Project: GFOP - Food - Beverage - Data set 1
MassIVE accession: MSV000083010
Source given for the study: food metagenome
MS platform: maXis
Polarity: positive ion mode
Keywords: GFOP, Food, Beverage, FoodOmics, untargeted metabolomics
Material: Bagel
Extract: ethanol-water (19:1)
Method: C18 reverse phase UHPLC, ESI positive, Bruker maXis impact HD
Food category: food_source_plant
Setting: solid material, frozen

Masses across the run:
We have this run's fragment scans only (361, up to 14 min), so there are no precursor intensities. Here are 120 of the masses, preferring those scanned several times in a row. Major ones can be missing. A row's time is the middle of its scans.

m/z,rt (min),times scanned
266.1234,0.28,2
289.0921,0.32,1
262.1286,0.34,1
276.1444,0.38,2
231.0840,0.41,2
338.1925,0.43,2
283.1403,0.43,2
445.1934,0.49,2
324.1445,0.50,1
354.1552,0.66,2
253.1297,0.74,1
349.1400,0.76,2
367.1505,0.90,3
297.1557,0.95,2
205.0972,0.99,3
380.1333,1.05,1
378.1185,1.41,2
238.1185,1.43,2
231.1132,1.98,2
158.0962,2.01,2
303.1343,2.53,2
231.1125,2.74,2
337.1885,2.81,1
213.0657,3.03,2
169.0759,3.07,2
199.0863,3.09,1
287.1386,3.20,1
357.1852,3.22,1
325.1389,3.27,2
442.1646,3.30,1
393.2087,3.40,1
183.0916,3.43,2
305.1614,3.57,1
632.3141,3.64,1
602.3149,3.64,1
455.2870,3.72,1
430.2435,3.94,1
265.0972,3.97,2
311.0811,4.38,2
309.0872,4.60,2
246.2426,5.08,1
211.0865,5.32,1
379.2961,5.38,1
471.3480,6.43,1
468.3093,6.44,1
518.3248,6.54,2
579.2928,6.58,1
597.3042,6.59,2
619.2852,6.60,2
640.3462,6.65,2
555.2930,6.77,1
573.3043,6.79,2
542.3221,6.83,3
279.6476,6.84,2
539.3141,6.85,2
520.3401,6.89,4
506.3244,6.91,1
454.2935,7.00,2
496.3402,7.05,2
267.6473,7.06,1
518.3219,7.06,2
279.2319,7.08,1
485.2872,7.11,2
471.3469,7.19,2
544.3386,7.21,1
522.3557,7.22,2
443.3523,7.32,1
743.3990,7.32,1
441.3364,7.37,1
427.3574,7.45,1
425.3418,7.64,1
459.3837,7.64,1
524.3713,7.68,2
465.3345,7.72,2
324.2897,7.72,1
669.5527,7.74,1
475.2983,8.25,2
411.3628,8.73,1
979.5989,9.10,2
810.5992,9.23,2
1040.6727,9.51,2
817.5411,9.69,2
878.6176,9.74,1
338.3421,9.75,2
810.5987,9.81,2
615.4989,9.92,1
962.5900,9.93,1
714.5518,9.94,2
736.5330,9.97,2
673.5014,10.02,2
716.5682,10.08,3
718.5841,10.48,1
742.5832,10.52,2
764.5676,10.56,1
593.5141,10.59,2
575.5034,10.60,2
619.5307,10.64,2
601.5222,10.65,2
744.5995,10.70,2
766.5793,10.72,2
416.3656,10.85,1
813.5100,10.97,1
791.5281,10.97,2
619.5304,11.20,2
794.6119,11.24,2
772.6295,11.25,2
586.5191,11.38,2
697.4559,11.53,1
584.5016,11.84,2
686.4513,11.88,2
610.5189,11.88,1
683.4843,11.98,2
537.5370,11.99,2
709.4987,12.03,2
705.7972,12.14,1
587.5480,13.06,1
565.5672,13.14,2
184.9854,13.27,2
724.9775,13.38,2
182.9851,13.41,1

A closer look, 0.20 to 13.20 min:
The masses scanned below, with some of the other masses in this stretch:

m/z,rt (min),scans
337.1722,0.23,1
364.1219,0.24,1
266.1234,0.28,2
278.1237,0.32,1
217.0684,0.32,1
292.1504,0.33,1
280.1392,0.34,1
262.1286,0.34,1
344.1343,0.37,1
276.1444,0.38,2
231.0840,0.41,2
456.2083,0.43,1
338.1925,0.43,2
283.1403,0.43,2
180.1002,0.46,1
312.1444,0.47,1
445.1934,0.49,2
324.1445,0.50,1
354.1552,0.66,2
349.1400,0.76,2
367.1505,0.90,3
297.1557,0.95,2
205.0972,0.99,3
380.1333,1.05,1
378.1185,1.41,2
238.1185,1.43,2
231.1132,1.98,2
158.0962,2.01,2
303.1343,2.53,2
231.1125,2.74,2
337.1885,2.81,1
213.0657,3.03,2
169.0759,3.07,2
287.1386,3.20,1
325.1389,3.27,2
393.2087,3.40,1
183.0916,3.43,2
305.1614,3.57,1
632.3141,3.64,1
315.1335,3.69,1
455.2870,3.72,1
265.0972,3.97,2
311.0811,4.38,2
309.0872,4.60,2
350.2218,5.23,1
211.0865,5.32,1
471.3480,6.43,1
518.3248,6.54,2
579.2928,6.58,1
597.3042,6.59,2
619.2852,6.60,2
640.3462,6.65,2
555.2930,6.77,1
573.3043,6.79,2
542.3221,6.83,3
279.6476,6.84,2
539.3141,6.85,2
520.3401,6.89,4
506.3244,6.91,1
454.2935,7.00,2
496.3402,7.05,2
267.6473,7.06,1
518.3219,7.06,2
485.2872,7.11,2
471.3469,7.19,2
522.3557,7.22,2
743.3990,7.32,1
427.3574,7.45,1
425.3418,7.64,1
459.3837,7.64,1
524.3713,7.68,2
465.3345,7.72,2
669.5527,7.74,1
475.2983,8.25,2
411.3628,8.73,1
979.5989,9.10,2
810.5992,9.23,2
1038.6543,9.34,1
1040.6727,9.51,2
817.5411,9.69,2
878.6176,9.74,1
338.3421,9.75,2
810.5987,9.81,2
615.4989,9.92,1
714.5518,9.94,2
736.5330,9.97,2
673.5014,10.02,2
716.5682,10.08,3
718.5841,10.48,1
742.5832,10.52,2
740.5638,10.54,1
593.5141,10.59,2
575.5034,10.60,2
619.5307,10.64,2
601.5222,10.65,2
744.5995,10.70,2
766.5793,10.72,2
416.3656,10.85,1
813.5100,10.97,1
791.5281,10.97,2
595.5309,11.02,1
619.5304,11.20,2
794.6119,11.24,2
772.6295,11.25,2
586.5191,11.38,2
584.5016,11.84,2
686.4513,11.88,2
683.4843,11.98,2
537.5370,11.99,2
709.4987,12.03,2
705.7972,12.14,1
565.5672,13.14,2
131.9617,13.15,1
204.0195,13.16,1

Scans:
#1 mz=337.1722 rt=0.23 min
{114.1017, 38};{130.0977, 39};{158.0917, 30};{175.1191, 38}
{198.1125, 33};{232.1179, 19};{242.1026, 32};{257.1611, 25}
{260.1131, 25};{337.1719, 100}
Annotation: Ion C12H25N4O7+, likely [M+H]+ of C12H24N4O7; structure open.
Fragment ions: 337.1719 C12H25N4O7+ precursor; 260.1131 C11H18NO6+ (CH7N3O lost); 257.1611 C11H21N4O3+ (CH4O4 lost); 242.1026 C11H16NO5+; 232.1179 C10H18NO5+; 198.1125 C10H16NO3+; 175.1191 C6H15N4O2+; 158.0917 C6H12N3O2+; 130.0977 C5H12N3O+; 114.1017 C5H12N3+
Possible structures for C12H24N4O7 [M+H]+ (probability): N2-Fructopyranosylarginine, N=C(N)NCCCC(NCC1(O)OCC(O)C(O)C1O)C(=O)O (0.17); NC(N)=NCCCC(NC(C=O)C(O)C(O)C(O)CO)C(=O)O (in silico) (0.08); NC(N)=NCCCC(NC1C(O)OC(CO)C(O)C1O)C(=O)O (0.07); NC(N)=NCCCC(NCC(=O)C(O)C(O)C(O)CO)C(=O)O (0.06); something else (0.62)

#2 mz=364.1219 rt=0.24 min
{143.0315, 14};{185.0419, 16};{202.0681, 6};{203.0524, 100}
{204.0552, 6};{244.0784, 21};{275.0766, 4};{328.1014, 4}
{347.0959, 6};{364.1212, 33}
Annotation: Ion C12H23NNaO10+, likely [M+Na]+ of C12H23NO10; structure open.
Fragment ions: 364.1212 C12H23NNaO10+ precursor; 347.0959 C12H20NaO10+ (NH3 lost); 244.0784 C8H15NNaO6+; 203.0524 C6H12NaO6+; 202.0681 C6H13NNaO5+; 185.0419 C6H10NaO5+; 143.0315 C4H8NaO4+

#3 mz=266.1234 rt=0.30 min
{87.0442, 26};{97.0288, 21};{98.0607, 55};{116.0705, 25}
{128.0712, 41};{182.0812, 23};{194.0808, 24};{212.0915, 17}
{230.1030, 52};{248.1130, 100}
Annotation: Ion C10H20NO7+, likely [M+H]+ of C10H19NO7; structure open. Class: Carboxylic acids and derivatives.
Fragment ions: 248.1130 C10H18NO6+ (H2O lost); 230.1030 C10H16NO5+ (2 H2O lost); 212.0915 C10H14NO4+ (3 H2O lost); 194.0808 C10H12NO3+; 182.0812 C9H12NO3+; 128.0712 C6H10NO2+; 116.0705 C5H10NO2+; 98.0607 C5H8NO+; 97.0288 C5H5O2+; 87.0442 C4H7O2+
Possible structures for C10H19NO7 [M+H]+ (probability): 1-[(3-carboxypropyl)amino]-1-deoxy-fructofuranose, O=C(O)CCCNCC1(O)OC(CO)C(O)C1O (0.30); O=C(O)CCCNCC1(O)OCC(O)C(O)C1O (0.09); O=C(O)CCCNC1C(O)OC(CO)C(O)C1O (0.06); O=C(O)CCCNCC(=O)C(O)C(O)C(O)CO (0.04); O=C(O)CCCNCC1OC(O)(CO)C(O)C1O (0.03); something else (0.48)

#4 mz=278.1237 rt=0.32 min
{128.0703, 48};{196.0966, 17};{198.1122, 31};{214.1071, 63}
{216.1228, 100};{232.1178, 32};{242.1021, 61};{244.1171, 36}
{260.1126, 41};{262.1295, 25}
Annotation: Ion C11H20NO7+, likely [M+H]+ of C11H19NO7; structure open. Class: Carboxylic acids and derivatives.
Fragment ions: 260.1126 C11H18NO6+ (H2O lost); 242.1021 C11H16NO5+ (2 H2O lost); 232.1178 C10H18NO5+ (CH2O2 lost); 216.1228 C10H18NO4+ (CH2O3 lost); 214.1071 C10H16NO4+ (CH2O2 + H2O lost); 198.1122 C10H16NO3+ (CH4O4 lost); 196.0966 C10H14NO3+; 128.0703 C6H10NO2+
Possible structures for C11H19NO7 [M+H]+ (probability): O=C(CN1CCCC1C(=O)O)C(O)C(O)C(O)CO (0.25); O=C(O)C1CCCN1CC1(O)OCC(O)C(O)C1O (0.12); N-(1-Deoxy-1-fructosyl)proline, O=C(O)C1CCCN1CC1(O)OC(CO)C(O)C1O (0.07); O=C(O)C1CCCN1C1C(O)OC(CO)C(O)C1O (0.05); something else (0.51)

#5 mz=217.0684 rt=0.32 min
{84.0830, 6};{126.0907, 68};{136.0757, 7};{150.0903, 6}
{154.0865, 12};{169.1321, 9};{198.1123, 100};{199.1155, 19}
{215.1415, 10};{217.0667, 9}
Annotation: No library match. Formula: undetermined.

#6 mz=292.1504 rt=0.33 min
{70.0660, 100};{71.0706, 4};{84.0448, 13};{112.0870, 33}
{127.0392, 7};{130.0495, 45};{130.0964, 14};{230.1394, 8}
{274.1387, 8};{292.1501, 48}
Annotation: Best ion formula, uncertain: C11H22N3O6+. This ion alone may not settle the call.
Fragment ions: 292.1501 C11H22N3O6+ precursor; 274.1387 C11H20N3O5+ (H2O lost); 130.0495 C5H8NO3+; 127.0392 C6H7O3+; 112.0870 C5H10N3+; 84.0448 C4H6NO+; 70.0660 C4H8N+

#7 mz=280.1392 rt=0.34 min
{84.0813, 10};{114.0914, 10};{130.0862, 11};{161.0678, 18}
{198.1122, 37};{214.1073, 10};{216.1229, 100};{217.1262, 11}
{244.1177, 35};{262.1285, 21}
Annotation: Ion C11H22NO7+, likely [M+H]+ of C11H21NO7; structure open. Class: Carboxylic acids and derivatives.
Fragment ions: 262.1285 C11H20NO6+ (H2O lost); 244.1177 C11H18NO5+ (2 H2O lost); 216.1229 C10H18NO4+ (CH2O2 + H2O lost); 214.1073 C10H16NO4+; 198.1122 C10H16NO3+; 130.0862 C6H12NO2+; 114.0914 C6H12NO+; 84.0813 C5H10N+
Possible structures for C11H21NO7 [M+H]+ (probability): CC(C)C(NCC(=O)C(O)C(O)C(O)CO)C(=O)O (0.22); N-(1-Deoxy-1-fructosyl)valine, CC(C)C(NCC1(O)OC(CO)C(O)C1O)C(=O)O (0.20); N-(1-deoxy-fructopyranos-1-yl)-valine betaine, CC(C)C(NCC1(O)OCC(O)C(O)C1O)C(=O)O (0.19); CC(C)C(NC(C=O)C(O)C(O)C(O)CO)C(=O)O (0.08); something else (0.31)

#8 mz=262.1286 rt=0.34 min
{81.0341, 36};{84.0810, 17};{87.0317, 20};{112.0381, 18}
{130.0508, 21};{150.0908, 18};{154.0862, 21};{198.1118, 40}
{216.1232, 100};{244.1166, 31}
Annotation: Elutes with scan 7, and the two masses fit one molecule, C11H21NO7, as [M+H]+ there and [M+H-H2O]+ here. So this ion is probably C11H20NO6+.
Fragment ions: 216.1232 C10H18NO4+ (CH2O2 lost); 198.1118 C10H16NO3+ (CH2O2 + H2O lost); 154.0862 C8H12NO2+; 150.0908 C9H12NO+; 84.0810 C5H10N+; 81.0341 C5H5O+
Possible structures for C11H21NO7 [M+H-H2O]+ (probability): CC(C)C(NCC(=O)C(O)C(O)C(O)CO)C(=O)O (0.14); N-(1-deoxy-fructopyranos-1-yl)-valine betaine, CC(C)C(NCC1(O)OCC(O)C(O)C1O)C(=O)O (0.08); N-(1-Deoxy-1-fructosyl)valine, CC(C)C(NCC1(O)OC(CO)C(O)C1O)C(=O)O (0.07); something else (0.71)

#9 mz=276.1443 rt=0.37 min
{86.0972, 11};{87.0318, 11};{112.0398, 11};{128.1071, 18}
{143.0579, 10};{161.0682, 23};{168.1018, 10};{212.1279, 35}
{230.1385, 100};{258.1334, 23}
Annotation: Ion formula C12H22NO6+; adduct and structure open. Class: Carboxylic acids and derivatives.
Fragment ions: 258.1334 C12H20NO5+ (H2O lost); 230.1385 C11H20NO4+ (CH2O2 lost); 212.1279 C11H18NO3+ (CH2O2 + H2O lost); 168.1018 C9H14NO2+; 128.1071 C7H14NO+; 112.0398 C5H6NO2+; 86.0972 C5H12N+

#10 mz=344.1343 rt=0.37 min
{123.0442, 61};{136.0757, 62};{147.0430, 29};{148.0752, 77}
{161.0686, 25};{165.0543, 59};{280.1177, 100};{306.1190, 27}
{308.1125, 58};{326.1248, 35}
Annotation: Ion formula C15H22NO8+; adduct and structure open. Class: Carboxylic acids and derivatives.
Fragment ions: 308.1125 C15H18NO6+ (2 H2O lost); 306.1190 C12H20NO8+ (C3H2 lost); 280.1177 C14H18NO5+ (CH2O2 + H2O lost); 165.0543 C9H9O3+; 148.0752 C9H10NO+; 147.0430 C9H7O2+; 136.0757 C8H10NO+; 123.0442 C7H7O2+

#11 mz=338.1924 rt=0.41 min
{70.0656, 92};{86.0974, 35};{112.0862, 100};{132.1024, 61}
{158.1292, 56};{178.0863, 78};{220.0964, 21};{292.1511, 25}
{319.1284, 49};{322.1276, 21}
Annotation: Best ion formula, uncertain: C13H28N3O7+. This ion alone may not settle the call.
Fragment ions: 292.1511 C11H22N3O6+ (C2H6O lost); 220.0964 C12H14NO3+; 178.0863 C10H12NO2+; 158.1292 C7H16N3O+; 132.1024 C6H14NO2+; 112.0862 C5H10N3+; 86.0974 C5H12N+; 70.0656 C4H8N+

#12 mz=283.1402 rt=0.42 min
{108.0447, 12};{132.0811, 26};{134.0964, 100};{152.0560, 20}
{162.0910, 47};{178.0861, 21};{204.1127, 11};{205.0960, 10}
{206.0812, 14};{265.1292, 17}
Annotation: Ion C12H19N4O4+, likely [M+H]+ of C12H18N4O4; structure open. Class: Carboxylic acids and derivatives.
Fragment ions: 265.1292 C12H17N4O3+ (H2O lost); 206.0812 C11H12NO3+ (CH7N3O lost); 205.0960 C11H13N2O2+ (CH6N2O2 lost); 204.1127 C11H14N3O+ (CH5NO3 lost); 178.0861 C10H12NO2+; 162.0910 C10H12NO+; 134.0964 C9H12N+; 132.0811 C9H10N+; 108.0447 C6H6NO+

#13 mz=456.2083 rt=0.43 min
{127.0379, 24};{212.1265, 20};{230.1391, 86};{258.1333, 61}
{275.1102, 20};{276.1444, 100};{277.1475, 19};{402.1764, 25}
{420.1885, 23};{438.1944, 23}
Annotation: Ion C18H34NO12+, likely [M+H]+ of C18H33NO12; structure open.
Fragment ions: 402.1764 C18H28NO9+ (3 H2O lost); 276.1444 C12H22NO6+; 258.1333 C12H20NO5+; 230.1391 C11H20NO4+; 127.0379 C6H7O3+
Possible structures for C18H33NO12 [M+H]+ (probability): CC(C)CC(NCC1(O)OCC(O)C(OC2OC(CO)C(O)C(O)C2O)C1O)C(=O)O (0.22); CC(C)CC(NCC1(O)OC(CO)C(OC2OC(CO)C(O)C(O)C2O)C1O)C(=O)O (0.13); something else (0.65)

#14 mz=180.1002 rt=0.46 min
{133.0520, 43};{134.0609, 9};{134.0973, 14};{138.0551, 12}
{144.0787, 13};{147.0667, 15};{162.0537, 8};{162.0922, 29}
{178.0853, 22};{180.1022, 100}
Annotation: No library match. Formula: undetermined. Losses from the precursor: 2 H2O to 144.0787. Small ions: 138.0551 C7H8NO2+.

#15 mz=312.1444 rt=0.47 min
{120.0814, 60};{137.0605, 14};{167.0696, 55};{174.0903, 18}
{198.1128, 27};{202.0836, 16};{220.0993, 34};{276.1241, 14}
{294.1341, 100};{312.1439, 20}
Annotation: Ion C15H22NO6+, likely [M+H]+ of C15H21NO6; structure open.
Fragment ions: 312.1439 C15H22NO6+ precursor; 294.1341 C15H20NO5+ (H2O lost); 198.1128 C10H16NO3+; 174.0903 C11H12NO+; 167.0696 C9H11O3+; 137.0605 C8H9O2+; 120.0814 C8H10N+

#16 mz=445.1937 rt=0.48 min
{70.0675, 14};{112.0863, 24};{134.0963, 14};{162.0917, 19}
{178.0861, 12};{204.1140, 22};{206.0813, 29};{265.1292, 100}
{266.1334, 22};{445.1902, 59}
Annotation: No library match. Formula: undetermined. Losses from the precursor: C6H12O6 to 265.1292. Small ions: 134.0963 C9H12N+, 112.0863 C5H10N3+.

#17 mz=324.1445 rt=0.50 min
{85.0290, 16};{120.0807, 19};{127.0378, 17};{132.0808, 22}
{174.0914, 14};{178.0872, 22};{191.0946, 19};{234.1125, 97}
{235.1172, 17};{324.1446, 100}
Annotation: Ion formula C16H22NO6+; adduct and structure open.
Fragment ions: 324.1446 C16H22NO6+ precursor; 234.1125 C13H16NO3+ (C3H6O3 lost); 191.0946 C11H13NO2+•; 174.0914 C11H12NO+; 132.0808 C9H10N+; 120.0807 C8H10N+; 85.0290 C4H5O2+

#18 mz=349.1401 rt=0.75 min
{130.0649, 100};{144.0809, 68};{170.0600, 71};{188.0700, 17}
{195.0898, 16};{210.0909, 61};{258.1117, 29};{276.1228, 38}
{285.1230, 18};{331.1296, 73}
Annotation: Ion C17H21N2O6+, likely [M+H]+ of C17H20N2O6; structure open.
Fragment ions: 331.1296 C17H19N2O5+ (H2O lost); 285.1230 C16H17N2O3+ (CH2O2 + H2O lost); 276.1228 C15H18NO4+ (C2H3NO2 lost); 258.1117 C15H16NO3+ (C2H5NO3 lost); 210.0909 C14H12NO+; 195.0898 C10H13NO3+•; 188.0700 C11H10NO2+; 170.0600 C11H8NO+; 144.0809 C10H10N+; 130.0649 C9H8N+
Possible structures for C17H20N2O6 [M+H]+ (probability): O=CC(O)C(O)CC(O)C1NC(C(=O)O)Cc2c1[nH]c1ccccc21 (in silico) (0.12); something else (0.88)

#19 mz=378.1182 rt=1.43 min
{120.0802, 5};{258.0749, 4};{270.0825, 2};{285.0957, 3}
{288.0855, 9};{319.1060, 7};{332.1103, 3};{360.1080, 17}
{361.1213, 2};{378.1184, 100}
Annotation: Formula only (level 4): C18H19NO8, [M+H]+.
Fragment ions: 378.1184 C18H20NO8+ precursor; 360.1080 C18H18NO7+ (H2O lost); 319.1060 C16H17NO6+•; 288.0855 C15H14NO5+ (C3H6O3 lost); 285.0957 C13H17O7+ (C5H3NO lost); 258.0749 C14H12NO4+; 120.0802 C8H10N+

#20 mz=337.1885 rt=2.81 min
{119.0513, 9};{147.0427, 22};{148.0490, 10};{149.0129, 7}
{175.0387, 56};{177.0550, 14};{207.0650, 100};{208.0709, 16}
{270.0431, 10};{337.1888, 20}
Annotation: Tentatively Sinapoylagmatine, COc1cc(C=CC(=O)NCCCCN=C(N)N)cc(OC)c1O (C16H24N4O4, [M+H]+). Class: Cinnamic acids and derivatives.
Fragment ions: 337.1888 C16H25N4O4+ precursor; 207.0650 C11H11O4+; 177.0550 C10H9O3+; 175.0387 C10H7O3+; 147.0427 C7H5N3O+•
Possible structures for C16H24N4O4 [M+H]+ (probability): Sinapoylagmatine, COc1cc(C=CC(=O)NCCCCN=C(N)N)cc(OC)c1O (0.65); something else (0.35)

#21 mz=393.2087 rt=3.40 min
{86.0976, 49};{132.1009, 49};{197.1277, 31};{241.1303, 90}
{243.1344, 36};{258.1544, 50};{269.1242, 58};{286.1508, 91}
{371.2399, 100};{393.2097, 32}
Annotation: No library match. Formula: undetermined.

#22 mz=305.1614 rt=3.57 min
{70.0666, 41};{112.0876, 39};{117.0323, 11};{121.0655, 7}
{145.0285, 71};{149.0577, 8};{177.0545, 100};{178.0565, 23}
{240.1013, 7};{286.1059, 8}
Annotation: Ion C15H21N4O3+, likely [M+H]+ of C15H20N4O3; structure open. Class: Cinnamic acids and derivatives.
Fragment ions: 177.0545 C10H9O3+; 145.0285 C9H5O2+; 121.0655 C8H9O+; 112.0876 C5H10N3+
Possible structures for C15H20N4O3 [M+H]+ (probability): COc1cc(C=CC(=O)NC2CCCN2C(=N)N)ccc1O (in silico) (0.17); COc1ccc(C=CC(=O)NC2CCCN2C(=N)N)cc1O (0.06); something else (0.77)

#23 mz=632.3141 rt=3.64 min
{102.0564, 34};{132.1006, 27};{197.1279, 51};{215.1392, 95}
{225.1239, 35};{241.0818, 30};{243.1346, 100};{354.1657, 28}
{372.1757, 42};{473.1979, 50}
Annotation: Ion C27H46N5O12+, likely [M+H]+ of C27H45N5O12; structure open.
Fragment ions: 372.1757 C16H26N3O7+; 354.1657 C16H24N3O6+; 243.1346 C11H19N2O4+; 241.0818 C10H13N2O5+; 225.1239 C11H17N2O3+; 215.1392 C10H19N2O3+; 197.1279 C10H17N2O2+

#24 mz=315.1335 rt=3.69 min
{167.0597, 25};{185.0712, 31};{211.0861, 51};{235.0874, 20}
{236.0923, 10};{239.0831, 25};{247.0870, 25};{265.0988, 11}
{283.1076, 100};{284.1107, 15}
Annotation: Ion C17H19N2O4+, likely [M+H]+ of C17H18N2O4; structure open. Class: Harmala alkaloids.
Fragment ions: 283.1076 C16H15N2O3+ (CH4O lost); 247.0870 C16H11N2O+; 235.0874 C15H11N2O+; 211.0861 C13H11N2O+; 185.0712 C11H9N2O+; 167.0597 C11H7N2+
Possible structures for C17H18N2O4 [M+H]+ (probability): COC(CC(=O)c1nccc2c1[nH]c1ccccc12)C(O)CO (in silico) (0.13); something else (0.87)

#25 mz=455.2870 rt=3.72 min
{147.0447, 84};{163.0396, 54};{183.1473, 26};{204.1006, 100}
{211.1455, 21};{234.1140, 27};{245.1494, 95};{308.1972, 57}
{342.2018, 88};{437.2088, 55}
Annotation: Best ion formula, uncertain: C22H39N4O6+.
Fragment ions: 342.2018 C16H28N3O5+; 308.1972 C16H26N3O3+; 245.1494 C11H21N2O4+; 204.1006 C10H12N4O+•; 163.0396 C9H7O3+; 147.0447 C9H7O2+

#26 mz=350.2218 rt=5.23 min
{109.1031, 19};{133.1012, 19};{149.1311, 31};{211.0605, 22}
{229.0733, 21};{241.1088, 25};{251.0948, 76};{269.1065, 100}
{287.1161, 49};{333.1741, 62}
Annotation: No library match. Formula: undetermined. Small ions: 133.1012 C10H13+.

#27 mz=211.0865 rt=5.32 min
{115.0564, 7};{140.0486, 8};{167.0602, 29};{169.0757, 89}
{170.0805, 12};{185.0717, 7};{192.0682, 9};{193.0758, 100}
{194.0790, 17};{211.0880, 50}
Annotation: Level 2: 1-acetyl beta carboline | C13H10N2O | [M+H]+ | CC(=O)c1nccc2c1[nH]c1ccccc12. Class: Alkaloids and derivatives > Harmala alkaloids.
Fragment ions: 211.0880 C13H11N2O+ precursor; 193.0758 C13H9N2+ (H2O lost); 185.0717 C11H9N2O+ (C2H2 lost); 169.0757 C11H9N2+ (C2H2O lost); 167.0602 C11H7N2+ (C2H4O lost)

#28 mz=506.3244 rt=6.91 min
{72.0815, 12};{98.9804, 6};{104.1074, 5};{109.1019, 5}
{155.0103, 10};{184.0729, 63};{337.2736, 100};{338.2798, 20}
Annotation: Lipid: LPC 17:2 (C25H48NO7P, [M+H]+).
Fragment ions: 337.2736 C21H37O3+; 184.0729 C5H15NO4P+; 155.0103 C3H8O5P+; 109.1019 C8H13+; 104.1074 C5H14NO+; 72.0815 C4H10N+

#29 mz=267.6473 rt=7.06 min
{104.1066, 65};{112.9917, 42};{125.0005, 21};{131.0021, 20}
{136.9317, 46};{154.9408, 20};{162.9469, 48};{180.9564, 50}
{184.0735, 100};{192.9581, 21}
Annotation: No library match. Formula: undetermined.

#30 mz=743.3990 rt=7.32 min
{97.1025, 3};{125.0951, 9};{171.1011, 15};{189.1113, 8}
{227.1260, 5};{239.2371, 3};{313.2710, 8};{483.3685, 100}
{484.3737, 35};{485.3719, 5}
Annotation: Tentatively the lipid PI 25:1;O2 (C34H63O15P, [M+H]+).
Fragment ions: 483.3685 C28H51O6+; 189.1113 C9H17O4+; 171.1011 C9H15O3+; 125.0951 C8H13O+

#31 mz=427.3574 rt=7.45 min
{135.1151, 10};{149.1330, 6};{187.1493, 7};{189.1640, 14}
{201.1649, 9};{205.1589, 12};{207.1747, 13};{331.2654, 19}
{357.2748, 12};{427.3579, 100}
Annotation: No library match. Formula: undetermined. Small ions: 149.1330 C11H17+.

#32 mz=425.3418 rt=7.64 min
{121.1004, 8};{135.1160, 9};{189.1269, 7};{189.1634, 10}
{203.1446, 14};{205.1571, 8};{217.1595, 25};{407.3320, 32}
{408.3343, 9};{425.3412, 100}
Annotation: Ion C29H45O2+, likely [M+H]+ of C29H44O2; structure open.
Fragment ions: 425.3412 C29H45O2+ precursor; 407.3320 C29H43O+ (H2O lost); 217.1595 C15H21O+; 189.1634 C14H21+; 189.1269 C13H17O+; 135.1160 C10H15+; 121.1004 C9H13+

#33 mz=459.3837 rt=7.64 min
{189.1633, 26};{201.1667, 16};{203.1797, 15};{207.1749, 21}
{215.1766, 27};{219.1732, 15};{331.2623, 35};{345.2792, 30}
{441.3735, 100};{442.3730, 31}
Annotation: Ion C30H51O3+, likely [M+H]+ of C30H50O3; structure open.
Fragment ions: 441.3735 C30H49O2+ (H2O lost); 345.2792 C23H37O2+; 331.2623 C22H35O2+; 207.1749 C14H23O+; 203.1797 C15H23+; 189.1633 C14H21+

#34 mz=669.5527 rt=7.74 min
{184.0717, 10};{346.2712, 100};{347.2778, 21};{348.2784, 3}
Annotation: Best ion formula, uncertain: C40H74N2NaO4+.
Fragment ions: 346.2712 C20H37NNaO2+

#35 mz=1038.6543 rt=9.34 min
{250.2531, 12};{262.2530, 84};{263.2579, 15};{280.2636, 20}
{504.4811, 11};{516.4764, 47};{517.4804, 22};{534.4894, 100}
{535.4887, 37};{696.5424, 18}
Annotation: Ion C52H96NO19+, likely [M+H]+ of C52H95NO19; structure open. Class: Sphingolipids.
Fragment ions: 696.5424 C40H74NO8+; 516.4764 C34H62NO2+; 280.2636 C18H34NO+; 262.2530 C18H32N+; 250.2531 C17H32N+

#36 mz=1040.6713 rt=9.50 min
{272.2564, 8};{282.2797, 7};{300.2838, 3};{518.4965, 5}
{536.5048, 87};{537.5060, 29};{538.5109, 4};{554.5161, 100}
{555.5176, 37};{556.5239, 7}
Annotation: Best ion formula, uncertain: C52H98NO19+. Some main peaks are unassigned, so the spectrum may be mixed.

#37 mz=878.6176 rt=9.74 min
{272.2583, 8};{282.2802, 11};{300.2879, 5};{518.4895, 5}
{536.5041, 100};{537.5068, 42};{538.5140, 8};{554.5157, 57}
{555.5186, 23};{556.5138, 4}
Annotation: Tentatively the lipid Hex2Cer 34:1;O3 (C46H87NO14, [M+H]+).
Fragment ions: 554.5157 C34H68NO4+; 536.5041 C34H66NO3+; 272.2583 C16H34NO2+

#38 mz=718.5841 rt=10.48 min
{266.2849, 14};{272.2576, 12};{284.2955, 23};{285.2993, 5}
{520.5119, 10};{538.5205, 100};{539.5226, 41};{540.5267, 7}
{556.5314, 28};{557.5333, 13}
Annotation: Probably HexCer 34:0;O3, C40H79NO9, as [M+H]+.
Fragment ions: 556.5314 C34H70NO4+; 538.5205 C34H68NO3+; 284.2955 C18H38NO+; 272.2576 C16H34NO2+; 266.2849 C18H36N+

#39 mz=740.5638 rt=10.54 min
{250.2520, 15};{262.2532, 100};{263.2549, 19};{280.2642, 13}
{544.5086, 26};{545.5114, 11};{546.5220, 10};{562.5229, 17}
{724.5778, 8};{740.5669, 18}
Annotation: Appears at about the same time as scan 38, and together they fit one molecule, C40H79NO9, as [M+H]+ there and [M+Na]+ here. Probably HexCer 34:0;O3, C40H79NO9, as [M+Na]+. This ion alone may not settle the call.
Fragment ions: 740.5669 C40H79NNaO9+ precursor; 280.2642 C18H34NO+; 262.2532 C18H32N+; 250.2520 C17H32N+

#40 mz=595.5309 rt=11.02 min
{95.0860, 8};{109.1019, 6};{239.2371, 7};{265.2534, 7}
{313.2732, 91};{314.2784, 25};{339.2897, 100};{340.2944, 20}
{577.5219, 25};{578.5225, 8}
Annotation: Best ion formula, uncertain: C37H71O5+.
Fragment ions: 339.2897 C21H39O3+; 313.2732 C19H37O3+; 265.2534 C18H33O+; 239.2371 C16H31O+; 109.1019 C8H13+; 95.0860 C7H11+

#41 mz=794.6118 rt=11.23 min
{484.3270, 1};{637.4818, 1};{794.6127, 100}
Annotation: Ion formula C44H85NNaO9+; adduct and structure open. This ion alone may not settle the call.

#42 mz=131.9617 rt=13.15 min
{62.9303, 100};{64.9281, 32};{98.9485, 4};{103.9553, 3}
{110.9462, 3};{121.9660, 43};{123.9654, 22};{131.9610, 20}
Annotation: Reads as inorganic or metal-containing ion.

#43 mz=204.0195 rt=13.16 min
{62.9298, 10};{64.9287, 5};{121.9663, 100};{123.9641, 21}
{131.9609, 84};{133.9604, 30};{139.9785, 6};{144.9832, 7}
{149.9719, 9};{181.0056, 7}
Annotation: Reads as inorganic or metal-containing ion.

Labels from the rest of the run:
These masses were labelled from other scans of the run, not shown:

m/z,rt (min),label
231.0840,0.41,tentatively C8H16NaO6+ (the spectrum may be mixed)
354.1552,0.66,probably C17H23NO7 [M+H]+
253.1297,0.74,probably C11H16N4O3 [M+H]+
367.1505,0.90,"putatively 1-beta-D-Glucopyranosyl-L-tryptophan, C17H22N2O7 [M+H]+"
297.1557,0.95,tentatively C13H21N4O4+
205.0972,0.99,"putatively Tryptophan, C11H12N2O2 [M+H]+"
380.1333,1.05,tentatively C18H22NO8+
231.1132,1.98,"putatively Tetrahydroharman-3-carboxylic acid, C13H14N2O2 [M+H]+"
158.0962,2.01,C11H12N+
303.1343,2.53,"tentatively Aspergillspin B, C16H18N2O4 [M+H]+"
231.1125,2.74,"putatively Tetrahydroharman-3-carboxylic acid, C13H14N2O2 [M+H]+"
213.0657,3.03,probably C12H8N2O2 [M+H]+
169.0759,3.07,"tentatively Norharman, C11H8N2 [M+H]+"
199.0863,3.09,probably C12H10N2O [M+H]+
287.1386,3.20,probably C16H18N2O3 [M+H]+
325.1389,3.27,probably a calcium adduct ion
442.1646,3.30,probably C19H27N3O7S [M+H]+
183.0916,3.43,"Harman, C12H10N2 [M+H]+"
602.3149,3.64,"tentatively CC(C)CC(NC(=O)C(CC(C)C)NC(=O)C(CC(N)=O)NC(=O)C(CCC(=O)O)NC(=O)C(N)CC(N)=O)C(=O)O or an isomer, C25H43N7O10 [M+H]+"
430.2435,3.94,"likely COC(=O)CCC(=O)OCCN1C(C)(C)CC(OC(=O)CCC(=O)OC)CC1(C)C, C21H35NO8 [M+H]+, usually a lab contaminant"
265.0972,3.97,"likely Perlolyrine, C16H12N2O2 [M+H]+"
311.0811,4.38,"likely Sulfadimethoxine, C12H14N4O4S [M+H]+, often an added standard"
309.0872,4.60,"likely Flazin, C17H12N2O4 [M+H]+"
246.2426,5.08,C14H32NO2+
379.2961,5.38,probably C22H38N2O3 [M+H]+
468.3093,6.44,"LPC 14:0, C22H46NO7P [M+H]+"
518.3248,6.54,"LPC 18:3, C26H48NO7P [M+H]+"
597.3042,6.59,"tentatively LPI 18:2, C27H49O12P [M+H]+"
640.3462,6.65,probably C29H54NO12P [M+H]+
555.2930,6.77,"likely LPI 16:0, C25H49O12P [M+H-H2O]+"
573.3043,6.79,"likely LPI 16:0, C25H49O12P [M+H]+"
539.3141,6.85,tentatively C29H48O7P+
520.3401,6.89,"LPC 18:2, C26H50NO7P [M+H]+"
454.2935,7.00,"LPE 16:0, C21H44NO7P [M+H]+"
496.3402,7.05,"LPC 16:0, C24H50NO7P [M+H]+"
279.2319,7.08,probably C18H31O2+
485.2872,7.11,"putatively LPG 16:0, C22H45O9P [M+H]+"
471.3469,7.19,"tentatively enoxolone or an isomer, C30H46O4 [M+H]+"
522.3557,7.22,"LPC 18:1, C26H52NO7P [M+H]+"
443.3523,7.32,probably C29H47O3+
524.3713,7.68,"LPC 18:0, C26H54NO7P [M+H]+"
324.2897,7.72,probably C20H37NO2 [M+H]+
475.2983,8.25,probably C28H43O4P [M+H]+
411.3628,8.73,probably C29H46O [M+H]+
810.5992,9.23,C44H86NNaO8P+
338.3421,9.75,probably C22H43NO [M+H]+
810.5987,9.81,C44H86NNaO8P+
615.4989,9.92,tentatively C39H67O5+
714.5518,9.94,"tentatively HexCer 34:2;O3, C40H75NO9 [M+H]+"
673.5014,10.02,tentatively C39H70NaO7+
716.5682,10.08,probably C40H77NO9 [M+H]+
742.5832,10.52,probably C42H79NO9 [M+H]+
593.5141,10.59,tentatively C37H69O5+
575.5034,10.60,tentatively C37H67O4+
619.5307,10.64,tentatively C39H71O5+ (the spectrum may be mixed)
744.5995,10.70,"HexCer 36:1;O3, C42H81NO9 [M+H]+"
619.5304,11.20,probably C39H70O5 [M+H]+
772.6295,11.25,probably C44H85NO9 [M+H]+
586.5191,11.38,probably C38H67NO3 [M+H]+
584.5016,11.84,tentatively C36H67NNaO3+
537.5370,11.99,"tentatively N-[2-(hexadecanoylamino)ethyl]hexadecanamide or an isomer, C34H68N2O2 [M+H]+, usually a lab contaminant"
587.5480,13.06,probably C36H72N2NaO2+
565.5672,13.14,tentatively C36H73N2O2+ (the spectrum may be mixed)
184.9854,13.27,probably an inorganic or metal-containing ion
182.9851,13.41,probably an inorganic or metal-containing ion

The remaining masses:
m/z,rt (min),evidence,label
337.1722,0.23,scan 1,probably C12H24N4O7 [M+H]+
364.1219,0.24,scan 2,probably C12H23NO10 [M+Na]+
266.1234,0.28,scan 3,probably C10H19NO7 [M+H]+
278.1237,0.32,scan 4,probably C11H19NO7 [M+H]+
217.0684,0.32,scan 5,unknown
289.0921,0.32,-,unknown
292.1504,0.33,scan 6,tentatively C11H22N3O6+
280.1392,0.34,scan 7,probably C11H21NO7 [M+H]+
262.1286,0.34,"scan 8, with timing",probably [M+H-H2O]+ of the molecule that gives 280.1392 (C11H21NO7)
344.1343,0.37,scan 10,C15H22NO8+
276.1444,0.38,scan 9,C12H22NO6+
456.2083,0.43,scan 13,probably C18H33NO12 [M+H]+
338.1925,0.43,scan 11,tentatively C13H28N3O7+
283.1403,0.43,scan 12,probably C12H18N4O4 [M+H]+
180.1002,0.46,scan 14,unknown
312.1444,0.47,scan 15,probably C15H21NO6 [M+H]+
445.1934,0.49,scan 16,unknown
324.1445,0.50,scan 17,C16H22NO6+
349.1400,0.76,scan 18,probably C17H20N2O6 [M+H]+
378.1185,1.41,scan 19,probably C18H19NO8 [M+H]+
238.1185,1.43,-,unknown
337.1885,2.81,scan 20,"tentatively Sinapoylagmatine, C16H24N4O4 [M+H]+"
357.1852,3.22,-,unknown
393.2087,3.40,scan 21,unknown
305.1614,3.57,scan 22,probably C15H20N4O3 [M+H]+
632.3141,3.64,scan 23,probably C27H45N5O12 [M+H]+
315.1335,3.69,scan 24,probably C17H18N2O4 [M+H]+
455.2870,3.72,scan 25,tentatively C22H39N4O6+
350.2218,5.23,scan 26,unknown
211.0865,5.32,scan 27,"putatively 1-acetyl beta carboline, C13H10N2O [M+H]+"
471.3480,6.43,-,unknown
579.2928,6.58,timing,probably [M+H-H2O]+ of the molecule that gives 597.3042 (tentatively LPI 18:2)
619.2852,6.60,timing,probably [M+Na]+ of the molecule that gives 597.3042 (tentatively LPI 18:2)
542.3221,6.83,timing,probably [M+Na]+ of the molecule that gives 520.3401 (LPC 18:2)
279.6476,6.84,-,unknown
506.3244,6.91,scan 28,"LPC 17:2, C25H48NO7P [M+H]+"
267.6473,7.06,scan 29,unknown
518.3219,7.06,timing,probably [M+Na]+ of the molecule that gives 496.3402 (LPC 16:0)
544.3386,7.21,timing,probably [M+Na]+ of the molecule that gives 522.3557 (LPC 18:1)
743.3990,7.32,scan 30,"tentatively PI 25:1;O2, C34H63O15P [M+H]+"
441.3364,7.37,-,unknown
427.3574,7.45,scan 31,unknown
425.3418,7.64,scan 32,probably C29H44O2 [M+H]+
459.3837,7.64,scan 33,probably C30H50O3 [M+H]+
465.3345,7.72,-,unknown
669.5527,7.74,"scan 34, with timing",probably [2M+Na]+ of the molecule that gives 324.2897 (C20H37NO2)
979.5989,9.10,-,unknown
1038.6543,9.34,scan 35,probably C52H95NO19 [M+H]+
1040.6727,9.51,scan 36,tentatively C52H98NO19+ (the spectrum may be mixed)
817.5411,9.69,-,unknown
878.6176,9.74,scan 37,"tentatively Hex2Cer 34:1;O3, C46H87NO14 [M+H]+"
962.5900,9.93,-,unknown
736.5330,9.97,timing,probably [M+Na]+ of the molecule that gives 714.5518 (tentatively HexCer 34:2;O3)
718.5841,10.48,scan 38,"likely HexCer 34:0;O3, C40H79NO9 [M+H]+"
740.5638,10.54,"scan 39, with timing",probably [M+Na]+ of the molecule that gives 718.5841 (likely HexCer 34:0;O3)
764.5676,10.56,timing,probably [M+Na]+ of the molecule that gives 742.5832 (C42H79NO9)
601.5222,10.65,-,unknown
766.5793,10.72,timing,probably [M+Na]+ of the molecule that gives 744.5995 (HexCer 36:1;O3)
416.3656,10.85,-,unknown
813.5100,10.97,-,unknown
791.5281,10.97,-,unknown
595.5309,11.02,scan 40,tentatively C37H71O5+
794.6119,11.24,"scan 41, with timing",probably [M+Na]+ of the molecule that gives 772.6295 (C44H85NO9)
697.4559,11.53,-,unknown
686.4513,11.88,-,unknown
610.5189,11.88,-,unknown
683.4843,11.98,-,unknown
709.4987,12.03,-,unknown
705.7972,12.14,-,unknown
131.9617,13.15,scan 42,probably an inorganic or metal-containing ion
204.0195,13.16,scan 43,probably an inorganic or metal-containing ion
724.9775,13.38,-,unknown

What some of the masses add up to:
- At 0.34 min, 2 masses probably come from one molecule, C11H21NO7: 280.1392 [M+H]+ and 262.1286 [M+H-H2O]+.
- At 6.59 min, 3 masses probably come from one molecule, tentatively LPI 18:2 (C27H49O12P): 597.3042 [M+H]+, 619.2852 [M+Na]+ and 579.2928 [M+H-H2O]+.
- At 6.89 min, 2 masses probably come from one molecule, LPC 18:2 (C26H50NO7P): 520.3401 [M+H]+ and 542.3221 [M+Na]+.
- At 7.05 min, 2 masses probably come from one molecule, LPC 16:0 (C24H50NO7P): 496.3402 [M+H]+ and 518.3219 [M+Na]+.
- At 7.22 min, 2 masses probably come from one molecule, LPC 18:1 (C26H52NO7P): 522.3557 [M+H]+ and 544.3386 [M+Na]+.
- At 7.72 min, 2 masses probably come from one molecule, C20H37NO2: 324.2897 [M+H]+ and 669.5527 [2M+Na]+.
- At 9.94 min, 2 masses probably come from one molecule, tentatively HexCer 34:2;O3 (C40H75NO9): 714.5518 [M+H]+ and 736.5330 [M+Na]+.
- At 10.48 min, 2 masses probably come from one molecule, likely HexCer 34:0;O3 (C40H79NO9): 718.5841 [M+H]+ and 740.5638 [M+Na]+.
- At 10.52 min, 2 masses probably come from one molecule, C42H79NO9: 742.5832 [M+H]+ and 764.5676 [M+Na]+.
- At 10.70 min, 2 masses probably come from one molecule, HexCer 36:1;O3 (C42H81NO9): 744.5995 [M+H]+ and 766.5793 [M+Na]+.
- At 11.25 min, 2 masses probably come from one molecule, C44H85NO9: 772.6295 [M+H]+ and 794.6119 [M+Na]+.